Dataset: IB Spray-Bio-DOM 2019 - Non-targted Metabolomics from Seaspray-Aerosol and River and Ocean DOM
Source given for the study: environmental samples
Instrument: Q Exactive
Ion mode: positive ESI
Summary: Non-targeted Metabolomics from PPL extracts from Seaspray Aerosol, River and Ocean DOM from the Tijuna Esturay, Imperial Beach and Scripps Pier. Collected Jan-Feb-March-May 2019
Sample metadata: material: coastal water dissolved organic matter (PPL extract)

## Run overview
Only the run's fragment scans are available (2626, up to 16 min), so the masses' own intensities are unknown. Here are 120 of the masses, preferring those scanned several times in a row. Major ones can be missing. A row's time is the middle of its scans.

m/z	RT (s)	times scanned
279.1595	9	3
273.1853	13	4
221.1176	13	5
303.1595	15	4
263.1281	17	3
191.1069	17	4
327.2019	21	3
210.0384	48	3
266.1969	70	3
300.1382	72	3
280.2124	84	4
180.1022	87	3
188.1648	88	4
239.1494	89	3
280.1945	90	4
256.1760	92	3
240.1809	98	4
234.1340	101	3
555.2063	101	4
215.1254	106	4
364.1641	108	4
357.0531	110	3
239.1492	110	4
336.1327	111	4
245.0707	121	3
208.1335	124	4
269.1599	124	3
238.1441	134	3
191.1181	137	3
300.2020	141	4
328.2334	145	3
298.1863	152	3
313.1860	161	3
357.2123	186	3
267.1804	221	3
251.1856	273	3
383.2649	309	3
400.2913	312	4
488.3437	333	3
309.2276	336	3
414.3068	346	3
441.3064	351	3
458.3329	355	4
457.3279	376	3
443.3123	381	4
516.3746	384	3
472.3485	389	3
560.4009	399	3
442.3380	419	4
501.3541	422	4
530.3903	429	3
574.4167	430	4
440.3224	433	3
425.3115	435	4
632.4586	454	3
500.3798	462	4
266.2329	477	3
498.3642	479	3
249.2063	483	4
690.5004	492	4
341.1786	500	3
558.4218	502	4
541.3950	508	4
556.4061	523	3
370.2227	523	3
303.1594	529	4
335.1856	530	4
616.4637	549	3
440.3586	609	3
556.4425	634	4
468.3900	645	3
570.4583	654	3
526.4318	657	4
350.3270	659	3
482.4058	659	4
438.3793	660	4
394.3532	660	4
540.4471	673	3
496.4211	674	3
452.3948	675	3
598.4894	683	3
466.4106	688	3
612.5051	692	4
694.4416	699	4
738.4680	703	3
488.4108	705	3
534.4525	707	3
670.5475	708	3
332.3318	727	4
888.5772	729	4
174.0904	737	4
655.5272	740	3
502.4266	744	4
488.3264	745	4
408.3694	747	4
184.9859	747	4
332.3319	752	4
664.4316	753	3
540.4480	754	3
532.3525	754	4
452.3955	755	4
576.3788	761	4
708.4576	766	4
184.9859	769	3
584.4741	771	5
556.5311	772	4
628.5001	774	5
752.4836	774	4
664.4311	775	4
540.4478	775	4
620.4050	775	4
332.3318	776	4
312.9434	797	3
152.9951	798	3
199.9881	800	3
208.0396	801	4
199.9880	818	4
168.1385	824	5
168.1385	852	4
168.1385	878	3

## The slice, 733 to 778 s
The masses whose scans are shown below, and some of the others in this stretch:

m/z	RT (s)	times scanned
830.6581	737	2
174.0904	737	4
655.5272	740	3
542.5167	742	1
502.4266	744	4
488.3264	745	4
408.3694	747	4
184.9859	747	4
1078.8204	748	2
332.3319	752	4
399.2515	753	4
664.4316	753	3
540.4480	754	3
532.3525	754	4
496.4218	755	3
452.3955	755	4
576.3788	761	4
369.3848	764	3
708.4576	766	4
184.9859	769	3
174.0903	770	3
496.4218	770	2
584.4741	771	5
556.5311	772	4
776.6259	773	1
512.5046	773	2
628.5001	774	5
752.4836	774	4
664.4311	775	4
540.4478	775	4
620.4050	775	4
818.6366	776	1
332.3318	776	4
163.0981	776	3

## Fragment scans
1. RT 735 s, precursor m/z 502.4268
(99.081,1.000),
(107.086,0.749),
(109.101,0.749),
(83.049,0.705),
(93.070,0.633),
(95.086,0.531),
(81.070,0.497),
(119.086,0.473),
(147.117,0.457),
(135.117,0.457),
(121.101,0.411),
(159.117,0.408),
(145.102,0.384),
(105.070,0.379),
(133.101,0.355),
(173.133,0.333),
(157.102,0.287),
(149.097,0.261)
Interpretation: Likely formula C32H52O3 ([M+NH4]+, ion C32H56NO3+).
Peak formulas, by exact mass:
  81.070 C6H9+
  83.049 C5H7O+
  93.070 C7H9+
  95.086 C7H11+
  99.081 C6H11O+
  105.070 C8H9+
  107.086 C8H11+
  109.101 C8H13+
  119.086 C9H11+
  121.101 C9H13+
  133.101 C10H13+
  135.117 C10H15+
  145.102 C11H13+
  147.117 C11H15+
  149.097 C10H13O+
  157.102 C12H13+
  159.117 C12H15+
  173.133 C13H17+

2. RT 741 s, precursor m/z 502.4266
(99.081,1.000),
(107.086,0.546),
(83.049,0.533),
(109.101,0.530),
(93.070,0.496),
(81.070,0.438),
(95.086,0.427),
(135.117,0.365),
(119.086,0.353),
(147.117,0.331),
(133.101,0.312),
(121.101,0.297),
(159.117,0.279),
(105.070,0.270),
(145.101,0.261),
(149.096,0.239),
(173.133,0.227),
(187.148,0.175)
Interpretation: Ion formula C32H56NO3+; adduct and structure open.
Peak formulas, by exact mass:
  81.070 C6H9+
  83.049 C5H7O+
  93.070 C7H9+
  95.086 C7H11+
  99.081 C6H11O+
  105.070 C8H9+
  107.086 C8H11+
  109.101 C8H13+
  119.086 C9H11+
  121.101 C9H13+
  133.101 C10H13+
  135.117 C10H15+
  145.101 C11H13+
  147.117 C11H15+
  149.096 C10H13O+
  159.117 C12H15+
  173.133 C13H17+
  187.148 C14H19+

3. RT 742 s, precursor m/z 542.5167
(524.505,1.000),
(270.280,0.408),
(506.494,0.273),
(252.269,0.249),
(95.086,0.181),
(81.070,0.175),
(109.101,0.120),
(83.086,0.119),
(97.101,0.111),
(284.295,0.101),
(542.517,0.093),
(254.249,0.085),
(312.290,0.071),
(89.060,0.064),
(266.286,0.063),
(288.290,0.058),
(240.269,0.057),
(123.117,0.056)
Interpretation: Likely formula C33H67NO4 ([M+H]+, ion C33H68NO4+).
Peak formulas, by exact mass:
  81.070 C6H9+
  83.086 C6H11+
  95.086 C7H11+
  97.101 C7H13+
  109.101 C8H13+
  123.117 C9H15+
  240.269 C16H34N+
  252.269 C17H34N+
  254.249 C16H32NO+
  270.280 C17H36NO+
  284.295 C18H38NO+
  288.290 C17H38NO2+
  312.290 C19H38NO2+
  506.494 C33H64NO2+ loss of 2 H2O
  524.505 C33H66NO3+ loss of H2O
  542.517 C33H68NO4+ precursor

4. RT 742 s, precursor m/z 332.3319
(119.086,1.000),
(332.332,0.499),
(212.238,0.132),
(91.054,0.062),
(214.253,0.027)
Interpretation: Ion formula C23H42N+; adduct and structure open.
Peak formulas, by exact mass:
  91.054 C7H7+
  119.086 C9H11+
  212.238 C14H30N+
  332.332 C23H42N+ precursor

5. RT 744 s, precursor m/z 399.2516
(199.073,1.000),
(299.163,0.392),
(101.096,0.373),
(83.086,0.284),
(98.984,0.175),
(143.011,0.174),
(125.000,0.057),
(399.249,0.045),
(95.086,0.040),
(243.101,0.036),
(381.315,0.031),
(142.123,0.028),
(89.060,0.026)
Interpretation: Putatively Tri(butoxyethyl)phosphate (C18H39O7P, [M+H]+): C(CCC)OCCOP(=O)(OCCOCCCC)OCCOCCCC.
Peak formulas, by exact mass:
  83.086 C6H11+
  98.984 H4O4P+
  101.096 C6H13O+
  125.000 C2H6O4P+
  143.011 C2H8O5P+
  199.073 C6H16O5P+
  299.163 C12H28O6P+
  399.249 C18H40O7P+ precursor

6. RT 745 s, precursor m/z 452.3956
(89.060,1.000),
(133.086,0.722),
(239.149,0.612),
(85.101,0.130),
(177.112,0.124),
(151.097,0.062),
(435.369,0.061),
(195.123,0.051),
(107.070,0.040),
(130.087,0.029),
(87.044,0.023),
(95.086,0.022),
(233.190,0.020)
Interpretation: Likely formula C24H50O6 ([M+NH4]+, ion C24H54NO6+).
Peak formulas, by exact mass:
  85.101 C6H13+
  107.070 C4H11O3+
  151.097 C6H15O4+
  195.123 C8H19O5+
  239.149 C10H23O6+
  435.369 C24H51O6+ loss of NH3
Chance of each structure for C24H50O6 [M+NH4]+:
  0.55 CCCCCCCCCCCCCCOCCOCCOCCOCCOCCO
  0.45 something else

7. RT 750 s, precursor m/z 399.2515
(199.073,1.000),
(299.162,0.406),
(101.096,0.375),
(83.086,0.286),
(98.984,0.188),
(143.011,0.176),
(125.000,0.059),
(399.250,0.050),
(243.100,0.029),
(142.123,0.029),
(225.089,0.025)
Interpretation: Putatively Tri(butoxyethyl)phosphate (C18H39O7P, [M+H]+): CCCCOCCOP(=O)(OCCOCCCC)OCCOCCCC.
Peak formulas, by exact mass:
  83.086 C6H11+
  98.984 H4O4P+
  101.096 C6H13O+
  125.000 C2H6O4P+
  143.011 C2H8O5P+
  199.073 C6H16O5P+
  225.089 C8H18O5P+
  243.100 C8H20O6P+
  299.162 C12H28O6P+
  399.250 C18H40O7P+ precursor

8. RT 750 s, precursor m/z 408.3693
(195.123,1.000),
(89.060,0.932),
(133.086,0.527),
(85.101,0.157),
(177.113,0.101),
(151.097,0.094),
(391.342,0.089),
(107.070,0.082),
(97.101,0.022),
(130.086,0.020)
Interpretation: Likely formula C22H46O5 ([M+NH4]+, ion C22H50NO5+).
Peak formulas, by exact mass:
  85.101 C6H13+
  107.070 C4H11O3+
  151.097 C6H15O4+
  195.123 C8H19O5+
  391.342 C22H47O5+ loss of NH3
Chance of each structure for C22H46O5 [M+NH4]+:
  0.61 2-[2-[2-(2-tetradecoxyethoxy)ethoxy]ethoxy]ethanol, CCCCCCCCCCCCCCOCCOCCOCCOCCO
  0.39 something else

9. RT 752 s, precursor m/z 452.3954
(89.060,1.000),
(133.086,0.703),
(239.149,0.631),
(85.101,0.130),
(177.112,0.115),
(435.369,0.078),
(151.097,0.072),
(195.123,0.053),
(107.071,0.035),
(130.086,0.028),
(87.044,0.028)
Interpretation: Likely formula C24H50O6 ([M+NH4]+, ion C24H54NO6+).
Peak formulas, by exact mass:
  85.101 C6H13+
  151.097 C6H15O4+
  195.123 C8H19O5+
  239.149 C10H23O6+
  435.369 C24H51O6+ loss of NH3
Chance of each structure for C24H50O6 [M+NH4]+:
  0.55 CCCCCCCCCCCCCCOCCOCCOCCOCCOCCO
  0.45 something else

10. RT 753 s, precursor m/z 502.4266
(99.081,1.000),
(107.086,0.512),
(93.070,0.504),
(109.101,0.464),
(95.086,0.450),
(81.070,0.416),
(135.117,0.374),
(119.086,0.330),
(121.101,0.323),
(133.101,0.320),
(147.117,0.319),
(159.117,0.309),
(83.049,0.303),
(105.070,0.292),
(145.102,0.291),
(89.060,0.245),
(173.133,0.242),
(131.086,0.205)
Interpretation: Likely formula C32H52O3 ([M+NH4]+, ion C32H56NO3+).
Peak formulas, by exact mass:
  81.070 C6H9+
  83.049 C5H7O+
  93.070 C7H9+
  95.086 C7H11+
  99.081 C6H11O+
  105.070 C8H9+
  107.086 C8H11+
  109.101 C8H13+
  119.086 C9H11+
  121.101 C9H13+
  131.086 C10H11+
  133.101 C10H13+
  135.117 C10H15+
  145.102 C11H13+
  147.117 C11H15+
  159.117 C12H15+
  173.133 C13H17+

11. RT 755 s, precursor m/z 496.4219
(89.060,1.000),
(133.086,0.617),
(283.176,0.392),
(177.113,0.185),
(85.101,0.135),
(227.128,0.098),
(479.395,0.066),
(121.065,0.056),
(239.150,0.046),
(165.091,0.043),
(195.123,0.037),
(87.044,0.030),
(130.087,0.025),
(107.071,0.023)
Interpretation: Likely formula C26H54O7 ([M+NH4]+, ion C26H58NO7+).
Peak formulas, by exact mass:
  85.101 C6H13+
  121.065 C8H9O+
  165.091 C10H13O2+
  227.128 C12H19O4+
  239.150 C10H23O6+
  283.176 C12H27O7+
  479.395 C26H55O7+ loss of NH3

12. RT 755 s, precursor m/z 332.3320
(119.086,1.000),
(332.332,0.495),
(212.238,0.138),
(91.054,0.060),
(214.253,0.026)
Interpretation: Ion formula C23H42N+; adduct and structure open.
Peak formulas, by exact mass:
  91.054 C7H7+
  119.086 C9H11+
  212.238 C14H30N+
  332.332 C23H42N+ precursor

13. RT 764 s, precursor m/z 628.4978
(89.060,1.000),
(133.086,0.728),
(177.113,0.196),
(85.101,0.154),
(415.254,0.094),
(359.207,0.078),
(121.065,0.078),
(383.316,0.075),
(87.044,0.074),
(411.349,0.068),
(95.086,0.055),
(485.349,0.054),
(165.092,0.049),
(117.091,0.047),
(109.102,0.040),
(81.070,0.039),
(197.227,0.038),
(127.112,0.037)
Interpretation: Likely formula C32H66O10 ([M+NH4]+, ion C32H70NO10+).
Peak formulas, by exact mass:
  85.101 C6H13+
  87.044 C4H7O2+
  89.060 C4H9O2+
  95.086 C7H11+
  117.091 C6H13O2+
  121.065 C8H9O+
  133.086 C6H13O3+
  165.092 C10H13O2+
  177.113 C8H17O4+
  415.254 C18H39O10+

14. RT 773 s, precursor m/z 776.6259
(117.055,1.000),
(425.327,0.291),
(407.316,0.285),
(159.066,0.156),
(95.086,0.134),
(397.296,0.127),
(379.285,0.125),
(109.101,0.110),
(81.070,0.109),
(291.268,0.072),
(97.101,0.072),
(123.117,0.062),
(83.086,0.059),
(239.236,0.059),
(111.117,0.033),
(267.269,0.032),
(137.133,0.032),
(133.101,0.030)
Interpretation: Low-mass fragments fit 159.066 C7H11O4+, 123.117 C9H15+, 117.055 C5H9O3+, 109.101 C8H13+, 97.101 C7H13+, 95.086 C7H11+, 83.086 C6H11+, 81.070 C6H9+. Formula: undetermined. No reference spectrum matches.

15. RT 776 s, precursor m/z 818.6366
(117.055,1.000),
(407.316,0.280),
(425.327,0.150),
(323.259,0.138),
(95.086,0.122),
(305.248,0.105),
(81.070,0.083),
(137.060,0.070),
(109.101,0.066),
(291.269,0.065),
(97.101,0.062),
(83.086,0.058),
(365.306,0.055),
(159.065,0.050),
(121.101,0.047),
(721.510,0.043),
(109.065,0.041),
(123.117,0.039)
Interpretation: Low-mass fragments fit 159.065 C7H11O4+, 137.060 C8H9O2+, 117.055 C5H9O3+, 109.101 C8H13+, 97.101 C7H13+, 95.086 C7H11+, 83.086 C6H11+, 81.070 C6H9+. Formula: undetermined. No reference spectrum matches.

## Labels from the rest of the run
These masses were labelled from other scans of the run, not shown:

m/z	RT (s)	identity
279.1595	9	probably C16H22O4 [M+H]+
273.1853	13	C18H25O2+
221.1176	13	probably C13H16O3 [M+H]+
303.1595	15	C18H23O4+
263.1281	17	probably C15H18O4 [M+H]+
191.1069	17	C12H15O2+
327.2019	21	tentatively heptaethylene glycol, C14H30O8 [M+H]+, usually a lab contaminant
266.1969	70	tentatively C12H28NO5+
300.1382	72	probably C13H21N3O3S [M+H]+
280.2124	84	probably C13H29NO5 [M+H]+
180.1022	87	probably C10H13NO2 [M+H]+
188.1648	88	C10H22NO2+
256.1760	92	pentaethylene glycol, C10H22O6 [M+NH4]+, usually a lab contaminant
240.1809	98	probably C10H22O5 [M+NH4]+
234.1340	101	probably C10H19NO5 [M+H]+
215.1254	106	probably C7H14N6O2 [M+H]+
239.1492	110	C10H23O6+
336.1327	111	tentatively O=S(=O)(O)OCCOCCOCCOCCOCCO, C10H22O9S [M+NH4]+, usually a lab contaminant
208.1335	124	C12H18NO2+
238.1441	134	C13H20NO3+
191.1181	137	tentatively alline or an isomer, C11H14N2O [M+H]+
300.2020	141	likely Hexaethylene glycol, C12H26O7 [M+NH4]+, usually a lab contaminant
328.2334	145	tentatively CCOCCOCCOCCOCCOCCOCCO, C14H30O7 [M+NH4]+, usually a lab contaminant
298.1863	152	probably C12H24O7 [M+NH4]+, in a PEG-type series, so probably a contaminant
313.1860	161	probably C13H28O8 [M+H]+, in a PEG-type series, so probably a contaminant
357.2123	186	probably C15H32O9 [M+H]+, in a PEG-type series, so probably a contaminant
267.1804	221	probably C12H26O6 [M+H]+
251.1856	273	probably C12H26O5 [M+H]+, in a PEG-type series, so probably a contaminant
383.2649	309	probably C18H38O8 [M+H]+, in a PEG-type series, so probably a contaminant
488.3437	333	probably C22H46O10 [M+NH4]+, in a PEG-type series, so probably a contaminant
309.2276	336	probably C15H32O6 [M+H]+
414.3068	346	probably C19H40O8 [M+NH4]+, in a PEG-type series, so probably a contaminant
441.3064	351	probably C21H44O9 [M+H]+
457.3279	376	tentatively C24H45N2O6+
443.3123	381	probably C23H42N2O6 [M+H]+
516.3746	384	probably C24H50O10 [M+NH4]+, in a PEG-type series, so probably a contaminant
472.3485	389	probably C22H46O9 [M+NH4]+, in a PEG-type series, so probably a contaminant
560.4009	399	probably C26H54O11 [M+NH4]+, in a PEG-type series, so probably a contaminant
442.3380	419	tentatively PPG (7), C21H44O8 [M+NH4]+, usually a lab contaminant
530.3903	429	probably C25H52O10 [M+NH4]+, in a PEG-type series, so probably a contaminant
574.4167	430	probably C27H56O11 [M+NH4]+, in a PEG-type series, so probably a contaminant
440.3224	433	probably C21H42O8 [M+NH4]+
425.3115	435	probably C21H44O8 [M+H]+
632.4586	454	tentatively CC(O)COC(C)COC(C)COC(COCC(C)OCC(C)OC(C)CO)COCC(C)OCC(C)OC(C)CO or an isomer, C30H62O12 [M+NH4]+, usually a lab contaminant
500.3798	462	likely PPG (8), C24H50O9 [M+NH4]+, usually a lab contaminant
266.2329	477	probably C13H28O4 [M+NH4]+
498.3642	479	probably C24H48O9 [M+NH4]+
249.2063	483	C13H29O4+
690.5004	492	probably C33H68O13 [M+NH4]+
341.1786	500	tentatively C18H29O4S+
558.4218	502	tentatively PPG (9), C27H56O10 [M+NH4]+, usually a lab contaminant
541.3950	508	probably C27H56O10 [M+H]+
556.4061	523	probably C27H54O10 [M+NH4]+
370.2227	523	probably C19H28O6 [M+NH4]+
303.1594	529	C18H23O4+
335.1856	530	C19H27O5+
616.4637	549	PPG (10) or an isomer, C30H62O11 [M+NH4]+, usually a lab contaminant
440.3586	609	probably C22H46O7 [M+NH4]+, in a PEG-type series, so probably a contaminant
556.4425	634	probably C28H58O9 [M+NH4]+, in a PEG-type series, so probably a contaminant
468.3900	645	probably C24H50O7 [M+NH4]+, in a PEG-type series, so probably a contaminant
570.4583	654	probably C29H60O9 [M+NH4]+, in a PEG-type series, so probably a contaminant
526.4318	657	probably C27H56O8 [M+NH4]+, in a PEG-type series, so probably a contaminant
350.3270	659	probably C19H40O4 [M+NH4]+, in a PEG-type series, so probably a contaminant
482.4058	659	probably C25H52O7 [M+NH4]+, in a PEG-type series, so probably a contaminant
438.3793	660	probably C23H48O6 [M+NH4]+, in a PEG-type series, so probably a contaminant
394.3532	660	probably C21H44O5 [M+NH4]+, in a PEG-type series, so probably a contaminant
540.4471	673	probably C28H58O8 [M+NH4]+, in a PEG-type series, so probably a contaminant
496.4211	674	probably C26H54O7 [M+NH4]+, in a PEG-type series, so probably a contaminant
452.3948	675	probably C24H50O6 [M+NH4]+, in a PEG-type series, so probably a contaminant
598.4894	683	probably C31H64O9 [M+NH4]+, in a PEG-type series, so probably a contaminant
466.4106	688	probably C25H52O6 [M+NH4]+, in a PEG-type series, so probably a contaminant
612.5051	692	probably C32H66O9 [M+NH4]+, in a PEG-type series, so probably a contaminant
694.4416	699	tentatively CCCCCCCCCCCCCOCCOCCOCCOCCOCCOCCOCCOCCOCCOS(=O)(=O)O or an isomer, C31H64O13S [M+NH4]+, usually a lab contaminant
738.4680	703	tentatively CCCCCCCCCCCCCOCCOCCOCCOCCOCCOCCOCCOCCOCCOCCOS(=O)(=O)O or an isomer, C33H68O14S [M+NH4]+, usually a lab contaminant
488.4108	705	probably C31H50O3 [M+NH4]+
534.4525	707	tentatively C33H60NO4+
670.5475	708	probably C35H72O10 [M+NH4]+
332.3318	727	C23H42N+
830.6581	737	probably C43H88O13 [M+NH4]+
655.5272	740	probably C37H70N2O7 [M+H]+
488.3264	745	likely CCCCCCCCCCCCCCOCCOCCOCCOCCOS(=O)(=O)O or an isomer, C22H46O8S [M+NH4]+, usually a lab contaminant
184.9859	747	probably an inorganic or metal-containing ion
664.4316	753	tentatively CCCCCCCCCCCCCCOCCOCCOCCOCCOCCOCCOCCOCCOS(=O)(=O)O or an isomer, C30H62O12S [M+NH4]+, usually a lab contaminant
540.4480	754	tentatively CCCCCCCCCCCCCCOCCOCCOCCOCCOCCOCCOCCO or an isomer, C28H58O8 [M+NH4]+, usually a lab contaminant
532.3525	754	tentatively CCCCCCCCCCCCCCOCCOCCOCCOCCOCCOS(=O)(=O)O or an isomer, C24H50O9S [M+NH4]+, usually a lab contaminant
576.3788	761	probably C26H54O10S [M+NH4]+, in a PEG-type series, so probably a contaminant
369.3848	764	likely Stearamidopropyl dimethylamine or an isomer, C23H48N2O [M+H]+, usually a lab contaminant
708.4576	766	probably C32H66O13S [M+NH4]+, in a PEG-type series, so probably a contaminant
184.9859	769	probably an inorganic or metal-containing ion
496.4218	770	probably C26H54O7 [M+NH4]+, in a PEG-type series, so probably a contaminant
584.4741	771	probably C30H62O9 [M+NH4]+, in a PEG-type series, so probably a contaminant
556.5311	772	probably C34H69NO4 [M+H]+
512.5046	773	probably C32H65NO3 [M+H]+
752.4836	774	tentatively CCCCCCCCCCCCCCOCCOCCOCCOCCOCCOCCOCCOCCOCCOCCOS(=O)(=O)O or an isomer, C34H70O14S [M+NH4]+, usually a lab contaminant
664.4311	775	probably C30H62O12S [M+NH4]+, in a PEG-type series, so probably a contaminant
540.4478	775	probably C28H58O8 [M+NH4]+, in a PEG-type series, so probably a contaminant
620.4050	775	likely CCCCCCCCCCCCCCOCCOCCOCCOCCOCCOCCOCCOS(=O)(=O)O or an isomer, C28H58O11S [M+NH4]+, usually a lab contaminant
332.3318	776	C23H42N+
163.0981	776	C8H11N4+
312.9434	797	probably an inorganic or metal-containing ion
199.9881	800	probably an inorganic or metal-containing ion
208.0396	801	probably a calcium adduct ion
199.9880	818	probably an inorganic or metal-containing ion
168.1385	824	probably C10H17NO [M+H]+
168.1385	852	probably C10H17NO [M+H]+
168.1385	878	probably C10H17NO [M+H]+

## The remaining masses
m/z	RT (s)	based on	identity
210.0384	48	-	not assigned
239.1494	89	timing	probably [M+H]+ of the molecule that gives 256.1760 (pentaethylene glycol), usually a lab contaminant
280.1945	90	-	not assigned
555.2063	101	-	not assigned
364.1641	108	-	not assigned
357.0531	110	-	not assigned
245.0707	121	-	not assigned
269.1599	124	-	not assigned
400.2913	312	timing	probably [M+NH4]+ of the molecule that gives 383.2649 (C18H38O8), in a PEG-type series, so probably a contaminant
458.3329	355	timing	probably [M+NH4]+ of the molecule that gives 441.3064 (C21H44O9)
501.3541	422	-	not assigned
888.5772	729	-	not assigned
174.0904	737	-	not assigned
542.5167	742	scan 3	probably C33H67NO4 [M+H]+
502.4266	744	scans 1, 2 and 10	probably C32H52O3 [M+NH4]+
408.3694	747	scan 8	probably C22H46O5 [M+NH4]+, in a PEG-type series, so probably a contaminant
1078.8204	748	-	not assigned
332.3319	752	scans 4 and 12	C23H42N+
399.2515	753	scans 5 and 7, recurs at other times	putatively Tri(butoxyethyl)phosphate, C18H39O7P [M+H]+, usually a lab contaminant (perhaps background, or a peak's tail)
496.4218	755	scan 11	probably C26H54O7 [M+NH4]+, in a PEG-type series, so probably a contaminant
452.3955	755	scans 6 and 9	probably C24H50O6 [M+NH4]+, in a PEG-type series, so probably a contaminant
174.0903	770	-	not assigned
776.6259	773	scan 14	not assigned
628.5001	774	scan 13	probably C32H66O10 [M+NH4]+, in a PEG-type series, so probably a contaminant
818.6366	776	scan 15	not assigned
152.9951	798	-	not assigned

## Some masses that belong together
- At 92 s, 2 masses probably come from one molecule, pentaethylene glycol (C10H22O6), usually a lab contaminant: 256.1760 [M+NH4]+ and 239.1494 [M+H]+.
- At 309 s, 2 masses probably come from one molecule, C18H38O8, in a PEG-type series, so probably a contaminant: 383.2649 [M+H]+ and 400.2913 [M+NH4]+.
- At 351 s, 2 masses probably come from one molecule, C21H44O9: 441.3064 [M+H]+ and 458.3329 [M+NH4]+.